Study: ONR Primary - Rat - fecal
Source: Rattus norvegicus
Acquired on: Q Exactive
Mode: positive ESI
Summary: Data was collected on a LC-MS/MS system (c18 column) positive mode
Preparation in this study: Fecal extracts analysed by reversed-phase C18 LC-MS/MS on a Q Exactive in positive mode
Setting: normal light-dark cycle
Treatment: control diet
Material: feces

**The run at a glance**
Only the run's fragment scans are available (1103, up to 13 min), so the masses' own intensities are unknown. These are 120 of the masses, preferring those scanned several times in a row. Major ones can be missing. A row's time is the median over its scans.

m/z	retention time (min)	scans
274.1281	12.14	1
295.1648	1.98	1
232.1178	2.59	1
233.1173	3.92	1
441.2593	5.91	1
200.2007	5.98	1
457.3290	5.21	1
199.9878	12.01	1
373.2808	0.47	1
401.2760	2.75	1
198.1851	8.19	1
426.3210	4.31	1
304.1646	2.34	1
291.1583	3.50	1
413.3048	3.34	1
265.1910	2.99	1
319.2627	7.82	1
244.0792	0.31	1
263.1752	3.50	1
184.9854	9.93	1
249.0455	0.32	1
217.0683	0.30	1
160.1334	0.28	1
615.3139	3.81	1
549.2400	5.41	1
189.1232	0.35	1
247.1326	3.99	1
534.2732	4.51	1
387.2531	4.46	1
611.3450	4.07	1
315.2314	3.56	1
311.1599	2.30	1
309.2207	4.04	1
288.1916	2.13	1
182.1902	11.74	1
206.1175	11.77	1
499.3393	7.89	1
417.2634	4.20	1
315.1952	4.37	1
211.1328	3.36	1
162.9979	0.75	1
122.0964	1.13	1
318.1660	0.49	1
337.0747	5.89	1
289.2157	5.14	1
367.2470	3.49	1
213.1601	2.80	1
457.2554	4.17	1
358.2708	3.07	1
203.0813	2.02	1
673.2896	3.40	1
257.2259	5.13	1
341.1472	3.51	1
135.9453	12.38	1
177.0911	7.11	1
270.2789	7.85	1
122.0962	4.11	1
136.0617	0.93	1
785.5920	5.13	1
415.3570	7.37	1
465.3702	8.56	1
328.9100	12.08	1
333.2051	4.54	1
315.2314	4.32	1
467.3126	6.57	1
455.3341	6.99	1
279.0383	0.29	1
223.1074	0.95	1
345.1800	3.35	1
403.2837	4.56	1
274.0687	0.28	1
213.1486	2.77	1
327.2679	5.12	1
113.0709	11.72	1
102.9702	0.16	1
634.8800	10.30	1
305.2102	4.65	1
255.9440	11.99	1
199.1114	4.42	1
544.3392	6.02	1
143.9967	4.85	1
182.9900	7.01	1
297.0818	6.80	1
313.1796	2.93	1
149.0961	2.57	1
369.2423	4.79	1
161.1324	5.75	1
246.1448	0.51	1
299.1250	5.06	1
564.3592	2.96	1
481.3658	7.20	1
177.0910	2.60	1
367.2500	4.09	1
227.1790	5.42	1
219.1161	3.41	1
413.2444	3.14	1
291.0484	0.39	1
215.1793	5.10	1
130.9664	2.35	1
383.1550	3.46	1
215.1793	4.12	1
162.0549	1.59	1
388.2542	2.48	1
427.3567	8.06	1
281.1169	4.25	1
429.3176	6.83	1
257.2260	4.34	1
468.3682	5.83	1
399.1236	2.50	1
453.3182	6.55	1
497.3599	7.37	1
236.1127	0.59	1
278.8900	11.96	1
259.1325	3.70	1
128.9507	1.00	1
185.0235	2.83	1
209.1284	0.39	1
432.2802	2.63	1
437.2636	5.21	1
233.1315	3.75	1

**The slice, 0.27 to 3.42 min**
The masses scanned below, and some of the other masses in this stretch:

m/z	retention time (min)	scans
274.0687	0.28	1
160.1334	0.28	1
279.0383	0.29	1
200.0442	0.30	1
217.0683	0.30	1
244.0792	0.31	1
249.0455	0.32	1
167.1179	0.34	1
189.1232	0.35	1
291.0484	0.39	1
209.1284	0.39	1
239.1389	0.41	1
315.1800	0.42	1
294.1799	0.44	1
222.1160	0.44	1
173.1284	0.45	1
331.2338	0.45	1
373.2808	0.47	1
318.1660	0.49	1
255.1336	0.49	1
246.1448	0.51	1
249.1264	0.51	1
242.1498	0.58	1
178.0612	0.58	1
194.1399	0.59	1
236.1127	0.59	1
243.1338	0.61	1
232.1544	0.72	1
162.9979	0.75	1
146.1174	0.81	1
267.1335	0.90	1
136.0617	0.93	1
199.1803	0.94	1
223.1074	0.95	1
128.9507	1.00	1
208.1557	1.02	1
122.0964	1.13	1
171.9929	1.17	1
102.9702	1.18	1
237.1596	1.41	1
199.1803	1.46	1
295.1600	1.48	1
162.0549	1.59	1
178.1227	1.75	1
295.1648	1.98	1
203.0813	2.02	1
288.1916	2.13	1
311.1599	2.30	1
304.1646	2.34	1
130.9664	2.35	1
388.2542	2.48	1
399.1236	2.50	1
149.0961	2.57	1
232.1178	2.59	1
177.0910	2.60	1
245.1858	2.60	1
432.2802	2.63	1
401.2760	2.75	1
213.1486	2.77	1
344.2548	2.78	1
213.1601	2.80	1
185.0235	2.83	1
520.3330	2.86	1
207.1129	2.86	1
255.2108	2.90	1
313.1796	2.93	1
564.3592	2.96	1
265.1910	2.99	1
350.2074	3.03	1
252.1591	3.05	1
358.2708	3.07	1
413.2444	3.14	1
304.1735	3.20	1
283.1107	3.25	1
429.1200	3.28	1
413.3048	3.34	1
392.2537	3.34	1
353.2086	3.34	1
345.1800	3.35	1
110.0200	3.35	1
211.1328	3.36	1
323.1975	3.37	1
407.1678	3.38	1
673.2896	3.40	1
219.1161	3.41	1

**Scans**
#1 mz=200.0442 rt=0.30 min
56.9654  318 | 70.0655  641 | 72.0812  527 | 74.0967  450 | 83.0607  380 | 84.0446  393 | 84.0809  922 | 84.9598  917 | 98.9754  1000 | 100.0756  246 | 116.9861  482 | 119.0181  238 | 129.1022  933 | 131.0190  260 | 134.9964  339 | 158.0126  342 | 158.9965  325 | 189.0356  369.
Low-mass fragments fit 84.0446 C4H6NO+.

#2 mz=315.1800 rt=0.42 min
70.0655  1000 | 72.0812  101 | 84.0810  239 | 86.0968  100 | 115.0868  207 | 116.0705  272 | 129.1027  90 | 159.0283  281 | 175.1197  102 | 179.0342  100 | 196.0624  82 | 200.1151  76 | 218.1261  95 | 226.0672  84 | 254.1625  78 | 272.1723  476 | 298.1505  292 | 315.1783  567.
Tentative composition C12H23N6O4+. (p = 0.74).
Peak formulas, by exact mass:
m/z 70.0655 C4H8N+
m/z 72.0812 C4H10N+
m/z 84.0810 C5H10N+
m/z 86.0968 C5H12N+
m/z 115.0868 C5H11N2O+
m/z 116.0705 C5H10NO2+
m/z 129.1027 C6H13N2O+
m/z 159.0283 C4H5N3O4+•
m/z 175.1197 C6H15N4O2+
m/z 200.1151 C7H14N5O2+
m/z 272.1723 C11H22N5O3+ (loss of HNCO)
m/z 298.1505 C12H20N5O4+ (loss of NH3)
m/z 315.1783 C12H23N6O4+ (precursor)

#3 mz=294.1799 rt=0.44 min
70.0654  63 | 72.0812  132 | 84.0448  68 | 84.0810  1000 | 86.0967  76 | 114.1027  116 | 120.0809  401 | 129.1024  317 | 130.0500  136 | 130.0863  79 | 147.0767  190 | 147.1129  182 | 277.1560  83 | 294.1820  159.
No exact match. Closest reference: a known compound, NCCCCC(NC(=O)Cc1ccccc1)C(=O)O ([M+H]+ 265.1547), shifted by +29.0265 (+CH3N). Ion C15H24N3O3+, neutral C15H23N3O3. Treat the relationship as a lead only.
Peak formulas, by exact mass:
m/z 84.0810 C5H10N+
m/z 120.0809 C8H10N+
m/z 129.1024 C6H13N2O+
m/z 130.0863 C6H12NO2+
m/z 147.1129 C6H15N2O2+
m/z 277.1560 C15H21N2O3+ (loss of NH3)
m/z 294.1820 C15H24N3O3+ (precursor)

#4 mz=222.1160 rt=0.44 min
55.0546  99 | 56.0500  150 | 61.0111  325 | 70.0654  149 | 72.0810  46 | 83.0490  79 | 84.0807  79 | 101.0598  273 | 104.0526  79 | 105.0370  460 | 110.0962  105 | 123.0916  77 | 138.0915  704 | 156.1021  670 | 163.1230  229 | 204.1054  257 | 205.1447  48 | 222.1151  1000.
Likely formula C9H19NO3S ([M+H]+, ion C9H20NO3S+). (p = 0.97).
Peak formulas, by exact mass:
m/z 55.0546 C4H7+
m/z 56.0500 C3H6N+
m/z 61.0111 C2H5S+
m/z 70.0654 C4H8N+
m/z 72.0810 C4H10N+
m/z 83.0490 C5H7O+
m/z 84.0807 C5H10N+
m/z 101.0598 C5H9O2+
m/z 104.0526 C4H10NS+
m/z 105.0370 C4H9OS+
m/z 110.0962 C7H12N+
m/z 138.0915 C8H12NO+
m/z 156.1021 C8H14NO2+
m/z 204.1054 C9H18NO2S+ (loss of H2O)
m/z 222.1151 C9H20NO3S+ (precursor)

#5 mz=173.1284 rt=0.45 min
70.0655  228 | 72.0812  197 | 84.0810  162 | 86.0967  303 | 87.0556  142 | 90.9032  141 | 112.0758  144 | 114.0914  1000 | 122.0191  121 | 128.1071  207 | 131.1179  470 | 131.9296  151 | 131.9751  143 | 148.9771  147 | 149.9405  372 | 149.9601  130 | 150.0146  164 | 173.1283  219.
Likely formula C8H16N2O2 ([M+H]+, ion C8H17N2O2+). (p = 0.93).
Candidates for C8H16N2O2 [M+H]+, with the chance of each:
N-(4-acetamidobutyl)acetamide, CC(=O)NCCCCNC(C)=O (0.16)
CC(=O)C(=O)NCCCCCN (in silico) (0.12)
something else (0.72)
Peak formulas, by exact mass:
m/z 70.0655 C4H8N+
m/z 72.0812 C4H10N+
m/z 84.0810 C5H10N+ (loss of C3H7NO2)
m/z 86.0967 C5H12N+ (loss of C3H5NO2)
m/z 87.0556 C3H7N2O+ (loss of C5H10O)
m/z 112.0758 C6H10NO+ (loss of C2H7NO)
m/z 114.0914 C6H12NO+ (loss of C2H5NO)
m/z 128.1071 C7H14NO+ (loss of CH3NO)
m/z 131.1179 C6H15N2O+ (loss of C2H2O)
m/z 173.1283 C8H17N2O2+ (precursor)

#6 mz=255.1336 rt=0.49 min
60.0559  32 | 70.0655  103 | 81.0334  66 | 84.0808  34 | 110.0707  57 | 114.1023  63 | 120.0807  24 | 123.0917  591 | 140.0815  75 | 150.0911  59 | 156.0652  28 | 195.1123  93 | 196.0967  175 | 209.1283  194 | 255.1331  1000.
Tentative composition C12H19N2O4+. (p = 0.74).
Candidates for C12H18N2O4 [M+H]+, with the chance of each:
CC(C)C(NC(=O)CNCc1ccco1)C(=O)O (0.11)
something else (0.89)
Peak formulas, by exact mass:
m/z 70.0655 C4H8N+
m/z 81.0334 C5H5O+
m/z 84.0808 C5H10N+
m/z 120.0807 C8H10N+
m/z 123.0917 C7H11N2+
m/z 150.0911 C9H12NO+
m/z 156.0652 C7H10NO3+ (loss of C5H9NO)
m/z 195.1123 C10H15N2O2+ (loss of C2H4O2)
m/z 196.0967 C10H14NO3+ (loss of C2H5NO)
m/z 209.1283 C11H17N2O2+ (loss of CH2O2)
m/z 255.1331 C12H19N2O4+ (precursor)

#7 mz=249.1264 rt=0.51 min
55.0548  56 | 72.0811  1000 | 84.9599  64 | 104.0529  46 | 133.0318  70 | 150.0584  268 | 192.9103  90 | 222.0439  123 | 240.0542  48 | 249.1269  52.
[M+H]+ of C10H20N2O3S; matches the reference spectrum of CSCCC(NC(=O)C(N)C(C)C)C(=O)O.
Peak formulas, by exact mass:
m/z 55.0548 C4H7+
m/z 72.0811 C4H10N+ valine immonium
m/z 104.0529 C4H10NS+
m/z 133.0318 C5H9O2S+
m/z 150.0584 C5H12NO2S+ (loss of C5H9NO)
m/z 249.1269 C10H21N2O3S+ (precursor)

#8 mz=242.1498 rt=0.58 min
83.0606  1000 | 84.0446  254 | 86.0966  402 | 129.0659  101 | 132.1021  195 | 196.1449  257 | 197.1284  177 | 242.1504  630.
Composition C11H20N3O3+; not identified further. (p = 0.99). Class: Carboxylic acids and derivatives.
Peak formulas, by exact mass:
m/z 83.0606 C4H7N2+
m/z 84.0446 C4H6NO+
m/z 86.0966 C5H12N+
m/z 129.0659 C5H9N2O2+
m/z 132.1021 C6H14NO2+
m/z 196.1449 C10H18N3O+ (loss of CH2O2)
m/z 197.1284 C10H17N2O2+ (loss of CH3NO)
m/z 242.1504 C11H20N3O3+ (precursor)

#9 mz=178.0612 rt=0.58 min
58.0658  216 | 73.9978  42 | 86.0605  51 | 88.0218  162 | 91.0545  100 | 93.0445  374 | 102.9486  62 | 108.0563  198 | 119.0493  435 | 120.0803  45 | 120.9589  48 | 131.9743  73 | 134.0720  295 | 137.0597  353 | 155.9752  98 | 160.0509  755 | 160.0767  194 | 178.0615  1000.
Composition C8H8N3O2+; not identified further. (p = 0.99).
Peak formulas, by exact mass:
m/z 91.0545 C7H7+ (loss of CHN3O2)
m/z 93.0445 C5H5N2+ (loss of C3H3NO2)
m/z 108.0563 C5H6N3+ (loss of C3H2O2)
m/z 134.0720 C7H8N3+ (loss of CO2)
m/z 160.0509 C8H6N3O+ (loss of H2O)
m/z 178.0615 C8H8N3O2+ (precursor)

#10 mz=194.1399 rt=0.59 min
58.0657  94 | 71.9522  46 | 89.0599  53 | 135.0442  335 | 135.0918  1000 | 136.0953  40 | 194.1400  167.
Likely formula C9H15N5 ([M+H]+, ion C9H16N5+). (p = 0.92).
Peak formulas, by exact mass:
m/z 58.0657 C3H8N+
m/z 135.0918 C8H11N2+ (loss of CH5N3)
m/z 194.1400 C9H16N5+ (precursor)

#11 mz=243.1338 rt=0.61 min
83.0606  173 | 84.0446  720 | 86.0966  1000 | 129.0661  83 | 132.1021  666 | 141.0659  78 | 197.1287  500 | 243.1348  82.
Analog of Pyroglutamylvaline (CC(C)C(NC(=O)C1CCC(=O)N1)C(=O)O); mass difference +14.0157, +CH2. Likely C11H18N2O4, observed as [M+H]+. Most simply one more CH2 (methylated form or homolog), position undetermined. The link is tentative.
Peak formulas, by exact mass:
m/z 84.0446 C4H6NO+
m/z 86.0966 C5H12N+
m/z 129.0661 C5H9N2O2+
m/z 132.1021 C6H14NO2+
m/z 197.1287 C10H17N2O2+ (loss of CH2O2)
m/z 243.1348 C11H19N2O4+ (precursor)

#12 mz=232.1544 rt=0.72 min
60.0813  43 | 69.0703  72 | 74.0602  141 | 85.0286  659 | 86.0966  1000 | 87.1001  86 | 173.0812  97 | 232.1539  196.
Lipid: CAR 4:0 (C11H21NO4, [M+H]+).
Peak formulas, by exact mass:
m/z 60.0813 C3H10N+
m/z 69.0703 C5H9+
m/z 74.0602 C3H8NO+
m/z 85.0286 C4H5O2+
m/z 86.0966 C5H12N+
m/z 173.0812 C8H13O4+ (loss of C3H9N)
m/z 232.1539 C11H22NO4+ (precursor)

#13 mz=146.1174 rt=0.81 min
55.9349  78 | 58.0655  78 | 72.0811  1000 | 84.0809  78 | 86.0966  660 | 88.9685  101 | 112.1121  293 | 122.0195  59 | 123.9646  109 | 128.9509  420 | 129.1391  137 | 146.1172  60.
Composition C7H16NO2+; not identified further. (p = 1.00).
Peak formulas, by exact mass:
m/z 58.0655 C3H8N+ (loss of C4H8O2)
m/z 72.0811 C4H10N+ (loss of C3H6O2)
m/z 84.0809 C5H10N+ (loss of C2H6O2)
m/z 86.0966 C5H12N+ (loss of C2H4O2)
m/z 146.1172 C7H16NO2+ (precursor)

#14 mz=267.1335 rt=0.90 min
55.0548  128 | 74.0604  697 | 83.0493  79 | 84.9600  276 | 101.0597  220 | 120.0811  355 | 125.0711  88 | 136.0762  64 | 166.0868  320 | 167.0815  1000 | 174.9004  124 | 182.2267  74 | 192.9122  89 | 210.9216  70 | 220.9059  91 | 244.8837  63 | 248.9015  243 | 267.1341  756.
Likely formula C13H18N2O4 ([M+H]+, ion C13H19N2O4+). (p = 0.98).
Peak formulas, by exact mass:
m/z 55.0548 C4H7+
m/z 74.0604 C3H8NO+
m/z 83.0493 C5H7O+
m/z 101.0597 C5H9O2+
m/z 120.0811 C8H10N+
m/z 125.0711 C6H9N2O+
m/z 136.0762 C8H10NO+
m/z 166.0868 C9H12NO2+
m/z 167.0815 C8H11N2O2+
m/z 267.1341 C13H19N2O4+ (precursor)

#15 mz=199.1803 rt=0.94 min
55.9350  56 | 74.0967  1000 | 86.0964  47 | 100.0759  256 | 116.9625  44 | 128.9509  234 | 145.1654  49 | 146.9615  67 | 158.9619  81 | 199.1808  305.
Likely formula C11H22N2O ([M+H]+, ion C11H23N2O+). (p = 0.98). Class: Organic carbonic acids and derivatives.
Candidates for C11H22N2O [M+H]+, with the chance of each:
3-cyclohexyl-1,1-diethylurea, CCN(CC)C(=O)NC1CCCCC1 (0.18)
something else (0.82)
Peak formulas, by exact mass:
m/z 74.0967 C4H12N+
m/z 86.0964 C5H12N+
m/z 100.0759 C5H10NO+ (loss of C6H13N)
m/z 199.1808 C11H23N2O+ (precursor)

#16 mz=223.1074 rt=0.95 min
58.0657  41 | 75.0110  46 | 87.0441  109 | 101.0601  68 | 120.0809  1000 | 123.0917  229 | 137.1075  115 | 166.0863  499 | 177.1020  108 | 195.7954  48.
Glycyl-phenylalanine, NCC(=O)NC(Cc1ccccc1)C(=O)O or a close isomer (C11H14N2O3, [M+H]+). (p = 0.90). Class: Carboxylic acids and derivatives.
Peak formulas, by exact mass:
m/z 58.0657 C3H8N+
m/z 87.0441 C4H7O2+
m/z 101.0601 C5H9O2+
m/z 120.0809 C8H10N+
m/z 123.0917 C7H11N2+
m/z 137.1075 C8H13N2+ (loss of C3H2O3)
m/z 166.0863 C9H12NO2+ (loss of C2H3NO)
m/z 177.1020 C10H13N2O+ (loss of CH2O2)

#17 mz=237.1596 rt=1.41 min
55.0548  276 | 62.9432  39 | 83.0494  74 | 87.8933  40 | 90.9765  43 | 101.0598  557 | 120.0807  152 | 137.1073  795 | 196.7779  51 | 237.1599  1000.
Composition C13H21N2O2+; not identified further. (p = 0.98).
Peak formulas, by exact mass:
m/z 55.0548 C4H7+
m/z 83.0494 C5H7O+
m/z 101.0598 C5H9O2+
m/z 120.0807 C8H10N+
m/z 137.1073 C8H13N2+
m/z 237.1599 C13H21N2O2+ (precursor)

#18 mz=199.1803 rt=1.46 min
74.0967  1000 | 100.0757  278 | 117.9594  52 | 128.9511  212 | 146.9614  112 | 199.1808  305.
Likely formula C11H22N2O ([M+H]+, ion C11H23N2O+). (p = 0.98).
Candidates for C11H22N2O [M+H]+, with the chance of each:
3-cyclohexyl-1,1-diethylurea, CCN(CC)C(=O)NC1CCCCC1 (0.18)
something else (0.82)
Peak formulas, by exact mass:
m/z 74.0967 C4H12N+
m/z 100.0757 C5H10NO+ (loss of C6H13N)
m/z 199.1808 C11H23N2O+ (precursor)

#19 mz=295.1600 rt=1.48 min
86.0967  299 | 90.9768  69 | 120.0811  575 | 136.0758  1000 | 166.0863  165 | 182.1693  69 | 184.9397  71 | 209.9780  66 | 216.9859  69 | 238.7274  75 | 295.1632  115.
Low-mass fragments fit 136.0758 C8H10NO+, 120.0811 C8H10N+, 86.0967 C5H12N+.

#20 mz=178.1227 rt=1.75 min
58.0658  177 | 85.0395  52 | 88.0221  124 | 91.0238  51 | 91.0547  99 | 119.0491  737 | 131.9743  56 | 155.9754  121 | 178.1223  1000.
Composition C11H16NO+; not identified further. (p = 1.00).
Candidates for C11H16NO [M]+, with the chance of each:
trimethyl(phenacyl)azanium, C[N+](C)(C)CC(=O)c1ccccc1 (0.23)
(3-formylphenyl)methyl-trimethylazanium, C[N+](C)(C)Cc1cccc(C=O)c1 (0.18)
(2-formylphenyl)methyl-trimethylazanium, C[N+](C)(C)Cc1ccccc1C=O (0.17)
(4-formylphenyl)methyl-trimethylazanium, C[N+](C)(C)Cc1ccc(C=O)cc1 (0.04)
something else (0.38)
Peak formulas, by exact mass:
m/z 58.0658 C3H8N+
m/z 91.0547 C7H7+ (loss of C4H9NO)
m/z 119.0491 C8H7O+ (loss of C3H9N)
m/z 178.1223 C11H16NO+ (precursor)

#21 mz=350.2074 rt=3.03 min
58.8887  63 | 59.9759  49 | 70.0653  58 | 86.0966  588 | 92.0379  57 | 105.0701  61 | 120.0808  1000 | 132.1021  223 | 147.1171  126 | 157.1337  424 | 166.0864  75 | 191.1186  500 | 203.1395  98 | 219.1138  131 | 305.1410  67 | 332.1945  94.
Likely formula C18H27N3O4 ([M+H]+, ion C18H28N3O4+). (p = 0.97).
Candidates for C18H27N3O4 [M+H]+, with the chance of each:
Ala-Phe-Leu, CC(C)CC(NC(=O)C(Cc1ccccc1)NC(=O)C(C)N)C(=O)O (0.16)
Ala-Phe-Ile, CCC(C)C(NC(=O)C(Cc1ccccc1)NC(=O)C(C)N)C(=O)O (0.12)
something else (0.72)
Peak formulas, by exact mass:
m/z 70.0653 C4H8N+
m/z 86.0966 C5H12N+
m/z 105.0701 C8H9+
m/z 120.0808 C8H10N+
m/z 132.1021 C6H14NO2+
m/z 147.1171 C11H15+
m/z 157.1337 C8H17N2O+
m/z 166.0864 C9H12NO2+
m/z 191.1186 C11H15N2O+
m/z 203.1395 C9H19N2O3+
m/z 219.1138 C12H15N2O2+

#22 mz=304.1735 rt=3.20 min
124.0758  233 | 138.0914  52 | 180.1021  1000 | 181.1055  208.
Tentative composition C17H23N2O3+. What was isolated is the M+1 isotope of that ion. (p = 0.71)

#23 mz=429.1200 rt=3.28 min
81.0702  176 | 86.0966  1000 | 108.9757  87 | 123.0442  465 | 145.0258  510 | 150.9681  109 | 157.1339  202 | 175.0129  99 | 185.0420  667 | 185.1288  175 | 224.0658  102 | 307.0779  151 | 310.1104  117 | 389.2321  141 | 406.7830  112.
Low-mass fragments fit 157.1339 C8H17N2O+, 123.0442 C7H7O2+, 86.0966 C5H12N+, 81.0702 C6H9+.

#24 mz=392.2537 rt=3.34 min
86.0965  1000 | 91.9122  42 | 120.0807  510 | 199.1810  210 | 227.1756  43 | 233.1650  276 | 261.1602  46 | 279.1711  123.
[M+H]+ of C21H33N3O4; a weak lead is Leu-Leu-Phe, CC(C)CC(N)C(=O)NC(CC(C)C)C(=O)NC(Cc1ccccc1)C(=O)O or something close to it. (p = 0.52).
Candidates for C21H33N3O4 [M+H]+, with the chance of each:
Leu-Leu-Phe, CC(C)CC(N)C(=O)NC(CC(C)C)C(=O)NC(Cc1ccccc1)C(=O)O (0.21)
Ile-Leu-Phe, CCC(C)C(N)C(=O)NC(CC(C)C)C(=O)NC(Cc1ccccc1)C(=O)O (0.05)
Leu-Ile-Phe, CCC(C)C(NC(=O)C(N)CC(C)C)C(=O)NC(Cc1ccccc1)C(=O)O (0.05)
Ile-Ile-Phe, CCC(C)C(N)C(=O)NC(C(=O)NC(Cc1ccccc1)C(=O)O)C(C)CC (0.04)
something else (0.65)
Peak formulas, by exact mass:
m/z 86.0965 C5H12N+
m/z 120.0807 C8H10N+
m/z 199.1810 C11H23N2O+
m/z 227.1756 C12H23N2O2+
m/z 233.1650 C14H21N2O+
m/z 261.1602 C15H21N2O2+
m/z 279.1711 C15H23N2O3+

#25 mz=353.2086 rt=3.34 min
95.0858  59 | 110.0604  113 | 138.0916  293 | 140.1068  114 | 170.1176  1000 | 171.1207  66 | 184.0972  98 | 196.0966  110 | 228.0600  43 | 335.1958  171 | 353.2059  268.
Low-mass fragments fit 170.1176 C9H16NO2+, 140.1068 C8H14NO+, 138.0916 C8H12NO+, 110.0604 C6H8NO+, 95.0858 C7H11+.

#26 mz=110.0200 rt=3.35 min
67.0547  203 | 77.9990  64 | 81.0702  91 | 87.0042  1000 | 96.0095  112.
Reads as inorganic or metal-containing ion. A better scan would help confirm this. (p = 0.90)

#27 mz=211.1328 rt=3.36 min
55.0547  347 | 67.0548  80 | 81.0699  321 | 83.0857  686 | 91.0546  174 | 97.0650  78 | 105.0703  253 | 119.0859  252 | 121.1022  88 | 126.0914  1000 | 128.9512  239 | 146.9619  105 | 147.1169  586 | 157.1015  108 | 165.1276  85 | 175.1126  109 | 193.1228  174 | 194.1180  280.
Composition C12H19O3+; not identified further. (p = 1.00).
Peak formulas, by exact mass:
m/z 55.0547 C4H7+
m/z 67.0548 C5H7+
m/z 81.0699 C6H9+
m/z 83.0857 C6H11+
m/z 91.0546 C7H7+
m/z 97.0650 C6H9O+
m/z 105.0703 C8H9+
m/z 119.0859 C9H11+ (loss of C3H8O3)
m/z 121.1022 C9H13+ (loss of C3H6O3)
m/z 147.1169 C11H15+ (loss of CH2O2 + H2O)
m/z 157.1015 C12H13+ (loss of 3 H2O)
m/z 165.1276 C11H17O+ (loss of CH2O2)
m/z 175.1126 C12H15O+ (loss of 2 H2O)
m/z 193.1228 C12H17O2+ (loss of H2O)

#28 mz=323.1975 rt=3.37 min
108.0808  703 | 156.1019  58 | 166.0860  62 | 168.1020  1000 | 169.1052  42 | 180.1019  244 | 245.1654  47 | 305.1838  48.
Tentative composition C17H27N2O4+. (p = 0.64).
Peak formulas, by exact mass:
m/z 108.0808 C7H10N+
m/z 156.1019 C8H14NO2+
m/z 166.0860 C9H12NO2+
m/z 168.1020 C9H14NO2+
m/z 180.1019 C10H14NO2+
m/z 245.1654 C15H21N2O+ (loss of C2H6O3)

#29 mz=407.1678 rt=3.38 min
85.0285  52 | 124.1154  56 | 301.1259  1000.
Tentative composition C19H28NaO8+. (p = 0.78).
Peak formulas, by exact mass:
m/z 85.0285 C4H5O2+
m/z 301.1259 C12H22NaO7+

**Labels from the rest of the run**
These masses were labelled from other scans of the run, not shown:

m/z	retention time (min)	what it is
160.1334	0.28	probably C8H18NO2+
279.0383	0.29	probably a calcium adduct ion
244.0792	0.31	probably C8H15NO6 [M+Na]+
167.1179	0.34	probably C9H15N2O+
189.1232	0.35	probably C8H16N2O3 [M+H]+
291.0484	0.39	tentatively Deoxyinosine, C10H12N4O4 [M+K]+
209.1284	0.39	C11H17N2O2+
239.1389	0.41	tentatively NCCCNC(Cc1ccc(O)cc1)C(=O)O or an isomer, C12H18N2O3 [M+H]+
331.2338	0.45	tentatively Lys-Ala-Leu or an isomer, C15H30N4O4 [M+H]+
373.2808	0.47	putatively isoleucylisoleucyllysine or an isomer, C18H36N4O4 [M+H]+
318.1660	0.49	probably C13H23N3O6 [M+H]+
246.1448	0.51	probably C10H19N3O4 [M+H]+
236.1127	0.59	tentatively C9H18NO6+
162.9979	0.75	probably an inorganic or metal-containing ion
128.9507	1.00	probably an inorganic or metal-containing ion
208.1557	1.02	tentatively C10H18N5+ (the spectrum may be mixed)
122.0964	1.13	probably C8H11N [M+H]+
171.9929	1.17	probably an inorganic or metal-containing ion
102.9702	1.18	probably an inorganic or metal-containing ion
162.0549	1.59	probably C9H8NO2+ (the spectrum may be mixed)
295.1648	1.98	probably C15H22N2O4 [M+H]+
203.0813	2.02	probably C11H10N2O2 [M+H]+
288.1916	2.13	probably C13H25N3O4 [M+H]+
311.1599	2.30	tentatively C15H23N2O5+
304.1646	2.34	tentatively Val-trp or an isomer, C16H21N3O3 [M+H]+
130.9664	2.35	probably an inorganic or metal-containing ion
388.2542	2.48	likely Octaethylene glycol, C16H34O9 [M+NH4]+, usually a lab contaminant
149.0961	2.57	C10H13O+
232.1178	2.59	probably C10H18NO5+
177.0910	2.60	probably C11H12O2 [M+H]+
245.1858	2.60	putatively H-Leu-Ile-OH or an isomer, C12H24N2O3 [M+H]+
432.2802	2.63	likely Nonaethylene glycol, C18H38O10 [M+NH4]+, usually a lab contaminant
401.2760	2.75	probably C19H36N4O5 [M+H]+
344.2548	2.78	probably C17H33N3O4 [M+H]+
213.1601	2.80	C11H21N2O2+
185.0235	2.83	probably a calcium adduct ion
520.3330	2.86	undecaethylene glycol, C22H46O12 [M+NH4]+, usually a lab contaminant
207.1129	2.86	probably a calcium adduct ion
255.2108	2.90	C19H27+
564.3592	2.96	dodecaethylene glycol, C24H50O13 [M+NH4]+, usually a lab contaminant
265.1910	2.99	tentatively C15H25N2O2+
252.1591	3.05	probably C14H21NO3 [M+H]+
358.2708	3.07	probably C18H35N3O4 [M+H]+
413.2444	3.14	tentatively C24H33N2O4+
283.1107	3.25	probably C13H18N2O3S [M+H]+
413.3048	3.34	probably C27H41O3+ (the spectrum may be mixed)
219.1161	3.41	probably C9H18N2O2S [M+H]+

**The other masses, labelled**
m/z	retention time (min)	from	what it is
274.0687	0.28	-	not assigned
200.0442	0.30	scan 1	not assigned
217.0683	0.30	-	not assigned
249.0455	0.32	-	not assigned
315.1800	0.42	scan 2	tentatively C12H23N6O4+
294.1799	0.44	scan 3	probably C15H23N3O3 [M+H]+
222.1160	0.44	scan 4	probably C9H19NO3S [M+H]+
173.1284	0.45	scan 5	probably C8H16N2O2 [M+H]+
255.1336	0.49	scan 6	tentatively C12H19N2O4+
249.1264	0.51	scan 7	putatively CSCCC(NC(=O)C(N)C(C)C)C(=O)O, C10H20N2O3S [M+H]+
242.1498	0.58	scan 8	C11H20N3O3+
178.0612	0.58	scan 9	C8H8N3O2+
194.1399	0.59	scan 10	probably C9H15N5 [M+H]+
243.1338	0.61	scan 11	probably C11H18N2O4 [M+H]+
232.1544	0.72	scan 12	CAR 4:0, C11H21NO4 [M+H]+
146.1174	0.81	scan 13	C7H16NO2+
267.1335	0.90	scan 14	probably C13H18N2O4 [M+H]+
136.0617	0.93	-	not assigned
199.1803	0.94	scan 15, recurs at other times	probably C11H22N2O [M+H]+ (perhaps background, or a peak's tail)
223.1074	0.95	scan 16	Glycyl-phenylalanine or an isomer, C11H14N2O3 [M+H]+
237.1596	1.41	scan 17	C13H21N2O2+
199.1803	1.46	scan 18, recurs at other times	probably C11H22N2O [M+H]+ (perhaps background, or a peak's tail)
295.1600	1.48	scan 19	not assigned
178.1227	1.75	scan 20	C11H16NO+
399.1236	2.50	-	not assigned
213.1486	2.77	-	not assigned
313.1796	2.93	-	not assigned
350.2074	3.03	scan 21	probably C18H27N3O4 [M+H]+
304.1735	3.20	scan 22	perhaps an isotope peak of C17H23N2O3+
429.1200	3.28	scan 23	not assigned
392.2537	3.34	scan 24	tentatively Leu-Leu-Phe or an isomer, C21H33N3O4 [M+H]+
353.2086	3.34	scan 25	not assigned
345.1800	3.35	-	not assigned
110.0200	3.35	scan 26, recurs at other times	probably an inorganic or metal-containing ion (perhaps background, or a peak's tail)
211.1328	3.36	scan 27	C12H19O3+
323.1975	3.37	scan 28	tentatively C17H27N2O4+
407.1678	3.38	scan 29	tentatively C19H28NaO8+
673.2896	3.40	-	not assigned